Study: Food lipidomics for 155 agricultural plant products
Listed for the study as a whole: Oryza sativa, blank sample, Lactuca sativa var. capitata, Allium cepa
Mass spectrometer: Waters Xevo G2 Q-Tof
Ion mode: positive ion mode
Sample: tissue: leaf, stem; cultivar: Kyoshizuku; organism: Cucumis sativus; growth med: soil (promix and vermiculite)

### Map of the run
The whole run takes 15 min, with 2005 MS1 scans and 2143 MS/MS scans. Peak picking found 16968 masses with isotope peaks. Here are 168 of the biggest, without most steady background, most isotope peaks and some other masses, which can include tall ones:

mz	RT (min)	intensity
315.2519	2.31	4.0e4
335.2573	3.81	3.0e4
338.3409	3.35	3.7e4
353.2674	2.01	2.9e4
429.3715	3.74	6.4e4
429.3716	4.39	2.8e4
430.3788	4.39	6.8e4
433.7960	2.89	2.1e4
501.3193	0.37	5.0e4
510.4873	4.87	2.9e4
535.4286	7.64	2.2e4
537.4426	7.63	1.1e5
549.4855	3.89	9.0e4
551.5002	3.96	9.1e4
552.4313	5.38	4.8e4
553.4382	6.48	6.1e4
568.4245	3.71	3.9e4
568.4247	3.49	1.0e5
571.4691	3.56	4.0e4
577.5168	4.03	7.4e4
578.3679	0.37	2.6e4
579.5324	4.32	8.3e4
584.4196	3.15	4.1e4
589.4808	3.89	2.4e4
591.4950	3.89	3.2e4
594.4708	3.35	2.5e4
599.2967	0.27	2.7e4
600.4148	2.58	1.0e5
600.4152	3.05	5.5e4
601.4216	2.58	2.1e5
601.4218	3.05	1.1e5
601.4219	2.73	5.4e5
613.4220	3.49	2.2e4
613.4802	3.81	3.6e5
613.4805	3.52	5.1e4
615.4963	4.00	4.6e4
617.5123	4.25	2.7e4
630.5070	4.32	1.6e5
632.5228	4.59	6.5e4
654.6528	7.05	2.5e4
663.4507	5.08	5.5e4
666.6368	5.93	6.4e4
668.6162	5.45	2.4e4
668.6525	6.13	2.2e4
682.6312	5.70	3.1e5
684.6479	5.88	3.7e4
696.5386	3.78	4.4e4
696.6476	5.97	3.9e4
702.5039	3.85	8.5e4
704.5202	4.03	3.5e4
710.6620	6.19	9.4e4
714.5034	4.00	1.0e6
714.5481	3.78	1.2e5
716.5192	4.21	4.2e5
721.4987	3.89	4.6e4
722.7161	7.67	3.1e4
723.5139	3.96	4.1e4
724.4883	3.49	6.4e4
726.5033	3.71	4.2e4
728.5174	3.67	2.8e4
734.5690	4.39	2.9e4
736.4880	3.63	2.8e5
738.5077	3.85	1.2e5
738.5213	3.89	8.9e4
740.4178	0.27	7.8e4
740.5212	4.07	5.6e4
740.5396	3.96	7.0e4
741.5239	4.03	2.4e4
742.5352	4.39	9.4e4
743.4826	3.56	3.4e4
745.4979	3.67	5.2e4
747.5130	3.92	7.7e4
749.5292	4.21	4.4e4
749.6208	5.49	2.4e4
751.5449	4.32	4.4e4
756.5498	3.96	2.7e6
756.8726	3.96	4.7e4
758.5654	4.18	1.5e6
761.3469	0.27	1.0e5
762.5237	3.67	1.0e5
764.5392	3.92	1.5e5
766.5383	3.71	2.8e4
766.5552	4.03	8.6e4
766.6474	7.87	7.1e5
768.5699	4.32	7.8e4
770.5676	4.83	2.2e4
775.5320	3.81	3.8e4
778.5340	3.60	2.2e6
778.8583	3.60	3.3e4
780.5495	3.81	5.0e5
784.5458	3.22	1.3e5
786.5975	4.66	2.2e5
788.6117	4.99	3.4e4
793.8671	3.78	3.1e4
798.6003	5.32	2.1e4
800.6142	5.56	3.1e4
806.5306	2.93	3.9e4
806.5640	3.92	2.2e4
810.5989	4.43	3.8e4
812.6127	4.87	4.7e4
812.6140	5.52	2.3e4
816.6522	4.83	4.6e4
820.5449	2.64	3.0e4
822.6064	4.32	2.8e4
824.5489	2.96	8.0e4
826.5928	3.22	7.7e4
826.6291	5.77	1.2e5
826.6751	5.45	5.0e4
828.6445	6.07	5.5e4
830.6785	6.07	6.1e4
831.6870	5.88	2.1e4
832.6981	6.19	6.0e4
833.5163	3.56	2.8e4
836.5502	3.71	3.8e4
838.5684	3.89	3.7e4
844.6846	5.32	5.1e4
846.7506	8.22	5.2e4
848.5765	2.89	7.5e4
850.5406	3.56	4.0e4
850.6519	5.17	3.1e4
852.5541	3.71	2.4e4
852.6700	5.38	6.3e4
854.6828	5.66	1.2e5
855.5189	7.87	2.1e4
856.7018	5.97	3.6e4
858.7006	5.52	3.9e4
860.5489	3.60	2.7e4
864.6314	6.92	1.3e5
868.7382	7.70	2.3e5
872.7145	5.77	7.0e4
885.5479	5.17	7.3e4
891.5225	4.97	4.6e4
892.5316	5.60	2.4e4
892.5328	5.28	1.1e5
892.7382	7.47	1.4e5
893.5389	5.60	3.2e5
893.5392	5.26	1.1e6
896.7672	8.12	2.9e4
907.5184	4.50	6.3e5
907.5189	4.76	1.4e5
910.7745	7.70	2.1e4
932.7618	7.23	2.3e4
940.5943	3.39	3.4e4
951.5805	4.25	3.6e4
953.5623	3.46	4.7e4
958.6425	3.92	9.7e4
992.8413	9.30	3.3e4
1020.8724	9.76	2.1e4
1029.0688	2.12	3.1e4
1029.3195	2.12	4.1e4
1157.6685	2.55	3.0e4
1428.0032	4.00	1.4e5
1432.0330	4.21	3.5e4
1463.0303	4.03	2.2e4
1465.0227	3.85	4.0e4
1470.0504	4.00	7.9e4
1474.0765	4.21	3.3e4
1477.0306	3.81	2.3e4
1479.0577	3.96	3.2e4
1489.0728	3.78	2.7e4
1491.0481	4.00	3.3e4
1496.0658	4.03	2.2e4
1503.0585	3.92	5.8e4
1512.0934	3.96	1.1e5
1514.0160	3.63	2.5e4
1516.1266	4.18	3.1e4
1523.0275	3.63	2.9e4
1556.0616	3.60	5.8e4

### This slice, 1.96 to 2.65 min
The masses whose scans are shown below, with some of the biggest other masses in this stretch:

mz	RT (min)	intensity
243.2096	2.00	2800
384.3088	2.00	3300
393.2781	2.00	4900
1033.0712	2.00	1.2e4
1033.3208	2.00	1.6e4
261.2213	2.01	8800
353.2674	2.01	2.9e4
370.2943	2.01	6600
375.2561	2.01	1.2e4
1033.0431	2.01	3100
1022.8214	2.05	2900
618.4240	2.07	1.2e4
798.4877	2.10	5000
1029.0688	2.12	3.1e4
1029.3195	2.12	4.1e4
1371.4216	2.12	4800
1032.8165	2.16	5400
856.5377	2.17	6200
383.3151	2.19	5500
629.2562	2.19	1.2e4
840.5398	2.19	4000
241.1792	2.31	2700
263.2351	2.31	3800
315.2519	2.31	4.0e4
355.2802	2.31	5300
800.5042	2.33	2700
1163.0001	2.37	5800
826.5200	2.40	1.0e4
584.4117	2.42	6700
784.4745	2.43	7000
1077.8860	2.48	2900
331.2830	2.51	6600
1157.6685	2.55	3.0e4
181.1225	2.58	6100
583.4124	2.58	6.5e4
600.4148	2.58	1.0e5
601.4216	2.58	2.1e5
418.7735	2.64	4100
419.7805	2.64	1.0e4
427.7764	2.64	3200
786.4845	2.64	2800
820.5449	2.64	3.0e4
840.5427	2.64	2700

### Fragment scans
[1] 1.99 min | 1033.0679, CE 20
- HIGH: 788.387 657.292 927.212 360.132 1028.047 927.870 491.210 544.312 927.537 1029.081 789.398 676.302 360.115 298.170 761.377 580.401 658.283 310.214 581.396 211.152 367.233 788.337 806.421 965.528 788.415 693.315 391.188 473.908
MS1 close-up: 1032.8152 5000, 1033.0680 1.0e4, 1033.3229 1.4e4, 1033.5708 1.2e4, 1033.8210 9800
Reads as multiply charged ion. Another ion of the same compound would help confirm this. The spectrum may be mixed.

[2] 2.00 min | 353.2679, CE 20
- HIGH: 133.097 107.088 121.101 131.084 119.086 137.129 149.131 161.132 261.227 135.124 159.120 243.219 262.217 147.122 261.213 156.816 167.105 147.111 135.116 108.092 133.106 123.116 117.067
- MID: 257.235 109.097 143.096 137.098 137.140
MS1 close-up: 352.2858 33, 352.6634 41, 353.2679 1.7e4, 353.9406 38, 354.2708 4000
The ion is C21H37O4+. This scan alone may not settle the call. Much of the strong signal is not assigned to this ion.

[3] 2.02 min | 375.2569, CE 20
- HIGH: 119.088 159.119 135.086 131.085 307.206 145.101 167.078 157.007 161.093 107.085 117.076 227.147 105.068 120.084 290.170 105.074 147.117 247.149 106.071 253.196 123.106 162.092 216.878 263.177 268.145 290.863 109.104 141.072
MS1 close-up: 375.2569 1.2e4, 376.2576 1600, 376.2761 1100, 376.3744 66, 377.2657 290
Best ion formula, uncertain: C23H35O4+. This scan alone may not settle the call. Much of the strong signal is not assigned to this ion.

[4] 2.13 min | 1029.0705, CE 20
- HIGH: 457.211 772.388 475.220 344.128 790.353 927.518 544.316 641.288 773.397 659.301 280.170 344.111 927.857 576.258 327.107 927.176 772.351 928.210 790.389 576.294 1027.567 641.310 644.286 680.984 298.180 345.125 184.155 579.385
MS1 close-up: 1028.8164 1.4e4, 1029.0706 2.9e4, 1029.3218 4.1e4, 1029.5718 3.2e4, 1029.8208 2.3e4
Reads as multiply charged ion. Another ion of the same compound would help confirm this. The spectrum may be mixed.

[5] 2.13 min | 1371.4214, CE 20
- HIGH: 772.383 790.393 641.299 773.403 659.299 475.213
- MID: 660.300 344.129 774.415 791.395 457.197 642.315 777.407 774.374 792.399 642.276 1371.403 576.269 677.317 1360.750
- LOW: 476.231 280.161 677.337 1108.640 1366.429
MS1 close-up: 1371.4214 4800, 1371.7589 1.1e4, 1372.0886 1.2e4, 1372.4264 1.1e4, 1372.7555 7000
Reads as multiply charged ion. Another ion of the same compound would help confirm this. The spectrum may be mixed.

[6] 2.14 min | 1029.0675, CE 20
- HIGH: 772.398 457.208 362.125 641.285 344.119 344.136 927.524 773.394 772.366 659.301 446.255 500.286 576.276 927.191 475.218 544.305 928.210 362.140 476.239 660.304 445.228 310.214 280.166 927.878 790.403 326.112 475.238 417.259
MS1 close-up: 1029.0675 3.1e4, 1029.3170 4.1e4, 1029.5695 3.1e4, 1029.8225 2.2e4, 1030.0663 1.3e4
Reads as multiply charged ion. Another ion of the same compound would help confirm this. The spectrum may be mixed.

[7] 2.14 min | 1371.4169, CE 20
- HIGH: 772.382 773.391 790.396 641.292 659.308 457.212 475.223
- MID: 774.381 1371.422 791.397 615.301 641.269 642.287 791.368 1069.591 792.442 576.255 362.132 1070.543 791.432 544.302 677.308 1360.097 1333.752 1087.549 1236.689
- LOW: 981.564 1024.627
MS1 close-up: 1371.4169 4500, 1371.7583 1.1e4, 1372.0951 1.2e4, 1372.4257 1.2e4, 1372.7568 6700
Reads as multiply charged ion. Another ion of the same compound would help confirm this. The spectrum may be mixed.

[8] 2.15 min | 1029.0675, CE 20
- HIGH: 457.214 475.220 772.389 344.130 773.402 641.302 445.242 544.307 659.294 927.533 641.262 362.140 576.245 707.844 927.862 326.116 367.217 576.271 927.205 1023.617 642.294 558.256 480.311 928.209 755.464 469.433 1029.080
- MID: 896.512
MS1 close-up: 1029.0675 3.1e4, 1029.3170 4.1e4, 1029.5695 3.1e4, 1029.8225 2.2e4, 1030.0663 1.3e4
Reads as multiply charged ion. Another ion of the same compound would help confirm this. The spectrum may be mixed.

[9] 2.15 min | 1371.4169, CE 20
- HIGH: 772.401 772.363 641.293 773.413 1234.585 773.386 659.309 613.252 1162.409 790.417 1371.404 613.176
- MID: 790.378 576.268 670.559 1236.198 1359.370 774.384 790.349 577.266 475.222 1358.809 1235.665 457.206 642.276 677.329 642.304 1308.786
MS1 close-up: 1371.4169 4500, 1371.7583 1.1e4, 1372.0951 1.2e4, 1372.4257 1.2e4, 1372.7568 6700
Reads as multiply charged ion. Another ion of the same compound would help confirm this. The spectrum may be mixed.

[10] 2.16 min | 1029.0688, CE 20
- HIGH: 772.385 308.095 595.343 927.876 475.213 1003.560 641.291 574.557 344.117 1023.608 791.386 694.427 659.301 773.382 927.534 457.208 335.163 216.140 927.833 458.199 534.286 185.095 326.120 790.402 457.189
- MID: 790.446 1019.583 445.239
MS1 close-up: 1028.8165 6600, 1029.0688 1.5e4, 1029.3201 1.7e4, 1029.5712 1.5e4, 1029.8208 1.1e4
Reads as multiply charged ion. Another ion of the same compound would help confirm this. The spectrum may be mixed.

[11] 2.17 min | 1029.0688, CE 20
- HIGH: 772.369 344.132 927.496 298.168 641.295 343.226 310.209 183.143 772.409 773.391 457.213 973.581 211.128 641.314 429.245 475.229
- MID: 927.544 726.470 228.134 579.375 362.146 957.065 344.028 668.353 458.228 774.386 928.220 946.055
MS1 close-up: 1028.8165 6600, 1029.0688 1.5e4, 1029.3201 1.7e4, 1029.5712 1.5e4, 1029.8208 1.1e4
Reads as multiply charged ion. Another ion of the same compound would help confirm this. The spectrum may be mixed.

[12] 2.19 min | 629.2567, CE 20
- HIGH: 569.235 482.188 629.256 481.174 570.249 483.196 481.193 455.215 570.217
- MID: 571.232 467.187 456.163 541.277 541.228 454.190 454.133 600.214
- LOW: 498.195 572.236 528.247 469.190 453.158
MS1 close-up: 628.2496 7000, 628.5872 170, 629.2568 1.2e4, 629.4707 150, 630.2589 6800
Precursor loses C2H4O2 to 569.235, C6H10O4 to 483.196.

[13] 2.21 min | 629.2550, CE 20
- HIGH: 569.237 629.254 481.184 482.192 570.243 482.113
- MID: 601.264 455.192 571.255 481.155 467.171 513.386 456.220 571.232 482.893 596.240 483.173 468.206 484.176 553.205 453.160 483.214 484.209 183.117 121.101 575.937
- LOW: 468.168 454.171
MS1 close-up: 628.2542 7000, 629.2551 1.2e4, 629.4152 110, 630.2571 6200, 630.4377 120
Precursor loses CO to 601.264, C2H4O2 to 569.237.

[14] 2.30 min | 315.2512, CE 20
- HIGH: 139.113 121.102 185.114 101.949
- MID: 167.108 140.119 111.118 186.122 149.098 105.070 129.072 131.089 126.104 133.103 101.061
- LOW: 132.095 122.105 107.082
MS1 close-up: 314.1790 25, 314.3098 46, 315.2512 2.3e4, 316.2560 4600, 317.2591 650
[M+H]+ of C18H34O4; best candidate, uncertain: Dibutyl sebacate, CCCCOC(=O)CCCCCCCCC(=O)OCCCC.
Structure candidates for C18H34O4 [M+H]+, most likely first: Dibutyl sebacate, CCCCOC(=O)CCCCCCCCC(=O)OCCCC: 57%; bis(2-methylpropyl) decanedioate, CC(C)COC(=O)CCCCCCCCC(=O)OCC(C)C: 7%; something else: 36%
Peak formulas, by exact mass: 101.061: C5H9O2+; 105.070: C8H9+; 111.118: C8H15+; 139.113: C9H15O+; 149.098: C10H13O+; 167.108: C10H15O2+

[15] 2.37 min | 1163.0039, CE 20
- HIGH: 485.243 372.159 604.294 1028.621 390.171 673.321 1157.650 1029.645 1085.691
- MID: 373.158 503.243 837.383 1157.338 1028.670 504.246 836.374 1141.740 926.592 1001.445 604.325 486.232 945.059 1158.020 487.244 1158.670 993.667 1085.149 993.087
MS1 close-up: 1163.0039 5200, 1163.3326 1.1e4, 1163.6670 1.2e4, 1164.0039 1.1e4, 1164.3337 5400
Reads as multiply charged ion. Another ion of the same compound would help confirm this. The spectrum may be mixed.

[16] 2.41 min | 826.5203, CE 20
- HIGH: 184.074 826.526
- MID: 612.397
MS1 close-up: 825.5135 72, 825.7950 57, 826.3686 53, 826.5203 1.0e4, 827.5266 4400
Best ion formula, uncertain: C44H77NO11P+.
Peak formulas, by exact mass: 612.397: C33H59NO7P+; 826.526: C44H77NO11P+ precursor

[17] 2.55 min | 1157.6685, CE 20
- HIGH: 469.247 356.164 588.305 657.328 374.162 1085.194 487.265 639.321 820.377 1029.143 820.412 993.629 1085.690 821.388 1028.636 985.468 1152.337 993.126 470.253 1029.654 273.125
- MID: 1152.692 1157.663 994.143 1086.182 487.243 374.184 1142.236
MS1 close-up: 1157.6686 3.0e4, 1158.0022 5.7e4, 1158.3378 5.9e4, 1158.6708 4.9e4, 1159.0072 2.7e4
Reads as multiply charged ion. Another ion of the same compound would help confirm this. The spectrum may be mixed.

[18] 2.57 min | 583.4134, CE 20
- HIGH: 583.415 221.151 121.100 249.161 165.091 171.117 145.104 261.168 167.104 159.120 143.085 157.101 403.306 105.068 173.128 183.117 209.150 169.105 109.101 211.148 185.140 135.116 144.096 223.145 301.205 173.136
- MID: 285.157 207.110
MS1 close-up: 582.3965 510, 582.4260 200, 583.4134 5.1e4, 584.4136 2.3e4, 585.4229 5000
Best ion formula, uncertain: C40H55O3+. Much of the strong signal is not assigned to this ion.

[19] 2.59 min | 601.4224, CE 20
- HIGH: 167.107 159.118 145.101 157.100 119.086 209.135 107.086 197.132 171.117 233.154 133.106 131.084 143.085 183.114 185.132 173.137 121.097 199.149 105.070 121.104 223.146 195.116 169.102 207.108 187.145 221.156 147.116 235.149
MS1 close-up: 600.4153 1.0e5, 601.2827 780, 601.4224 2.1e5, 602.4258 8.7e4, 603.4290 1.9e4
The ion is C40H57O4+.
Peak formulas, by exact mass: 105.070: C8H9+; 107.086: C8H11+; 119.086: C9H11+; 131.084: C10H11+; 143.085: C11H11+; 145.101: C11H13+; 147.116: C11H15+; 157.100: C12H13+; 159.118: C12H15+; 167.107: C10H15O2+; 169.102: C13H13+; 171.117: C13H15+; 185.132: C14H17+; 195.116: C15H15+; 197.132: C15H17+; 199.149: C15H19+; 221.156: C14H21O2+; 233.154: C15H21O2+; 235.149: C18H19+

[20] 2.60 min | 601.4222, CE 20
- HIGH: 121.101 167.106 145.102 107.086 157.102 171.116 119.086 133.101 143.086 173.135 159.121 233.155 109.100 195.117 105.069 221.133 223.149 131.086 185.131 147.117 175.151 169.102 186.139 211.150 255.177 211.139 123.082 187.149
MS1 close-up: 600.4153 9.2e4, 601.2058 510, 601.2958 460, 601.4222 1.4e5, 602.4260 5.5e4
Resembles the [M+H]+ spectrum of Zeaxanthin (CC(C=CC=C(C)C=CC1=C(C)CC(O)CC1(C)C)=CC=CC=C(C)C=CC=C(C)C=CC1=C(C)CC(O)CC1(C)C, m/z 569.4353); the precursor differs by +O2. Ion C40H57O4+, neutral C40H56O4. The scaffold is a hypothesis.
Peak formulas, by exact mass: 105.069: C8H9+; 107.086: C8H11+; 109.100: C8H13+; 119.086: C9H11+; 131.086: C10H11+; 133.101: C10H13+; 143.086: C11H11+; 145.102: C11H13+; 147.117: C11H15+; 157.102: C12H13+; 167.106: C10H15O2+; 169.102: C13H13+; 171.116: C13H15+; 185.131: C14H17+; 187.149: C14H19+; 195.117: C15H15+; 211.150: C16H19+; 221.133: C17H17+; 223.149: C17H19+; 233.155: C15H21O2+

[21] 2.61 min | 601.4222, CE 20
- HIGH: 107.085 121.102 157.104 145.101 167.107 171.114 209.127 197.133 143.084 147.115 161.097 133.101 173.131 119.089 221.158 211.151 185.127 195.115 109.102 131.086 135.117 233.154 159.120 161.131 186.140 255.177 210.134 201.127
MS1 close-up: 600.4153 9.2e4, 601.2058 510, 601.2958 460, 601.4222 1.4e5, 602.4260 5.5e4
The ion is C40H57O4+.
Peak formulas, by exact mass: 107.085: C8H11+; 109.102: C8H13+; 131.086: C10H11+; 133.101: C10H13+; 135.117: C10H15+; 143.084: C11H11+; 145.101: C11H13+; 161.097: C11H13O+; 161.131: C12H17+; 167.107: C10H15O2+; 173.131: C13H17+; 195.115: C15H15+; 197.133: C15H17+; 201.127: C14H17O+; 233.154: C15H21O2+

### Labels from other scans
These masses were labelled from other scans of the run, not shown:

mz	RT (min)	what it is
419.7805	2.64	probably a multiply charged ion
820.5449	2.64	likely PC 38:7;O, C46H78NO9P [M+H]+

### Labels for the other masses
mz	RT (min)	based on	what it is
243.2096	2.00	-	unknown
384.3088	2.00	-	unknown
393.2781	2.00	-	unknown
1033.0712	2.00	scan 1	probably a multiply charged ion
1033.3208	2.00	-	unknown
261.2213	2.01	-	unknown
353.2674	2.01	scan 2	probably C21H37O4+ (the spectrum may be mixed)
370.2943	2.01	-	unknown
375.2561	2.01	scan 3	tentatively C23H35O4+ (the spectrum may be mixed)
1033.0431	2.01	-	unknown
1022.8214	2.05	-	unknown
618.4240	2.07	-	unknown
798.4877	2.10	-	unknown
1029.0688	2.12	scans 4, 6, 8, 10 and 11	probably a multiply charged ion
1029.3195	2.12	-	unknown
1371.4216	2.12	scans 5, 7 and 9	probably a multiply charged ion
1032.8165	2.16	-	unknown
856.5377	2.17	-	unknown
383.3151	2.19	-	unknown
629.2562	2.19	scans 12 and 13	unknown
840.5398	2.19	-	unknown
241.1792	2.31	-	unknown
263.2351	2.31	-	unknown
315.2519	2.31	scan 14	tentatively Dibutyl sebacate, C18H34O4 [M+H]+, usually a lab contaminant
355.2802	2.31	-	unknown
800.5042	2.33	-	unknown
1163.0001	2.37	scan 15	probably a multiply charged ion
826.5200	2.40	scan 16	tentatively C44H77NO11P+
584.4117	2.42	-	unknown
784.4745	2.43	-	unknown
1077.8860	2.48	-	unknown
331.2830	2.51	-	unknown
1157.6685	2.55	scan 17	probably a multiply charged ion
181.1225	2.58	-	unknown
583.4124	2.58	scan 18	tentatively C40H55O3+ (the spectrum may be mixed)
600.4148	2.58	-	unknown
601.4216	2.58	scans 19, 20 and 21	probably C40H56O4 [M+H]+
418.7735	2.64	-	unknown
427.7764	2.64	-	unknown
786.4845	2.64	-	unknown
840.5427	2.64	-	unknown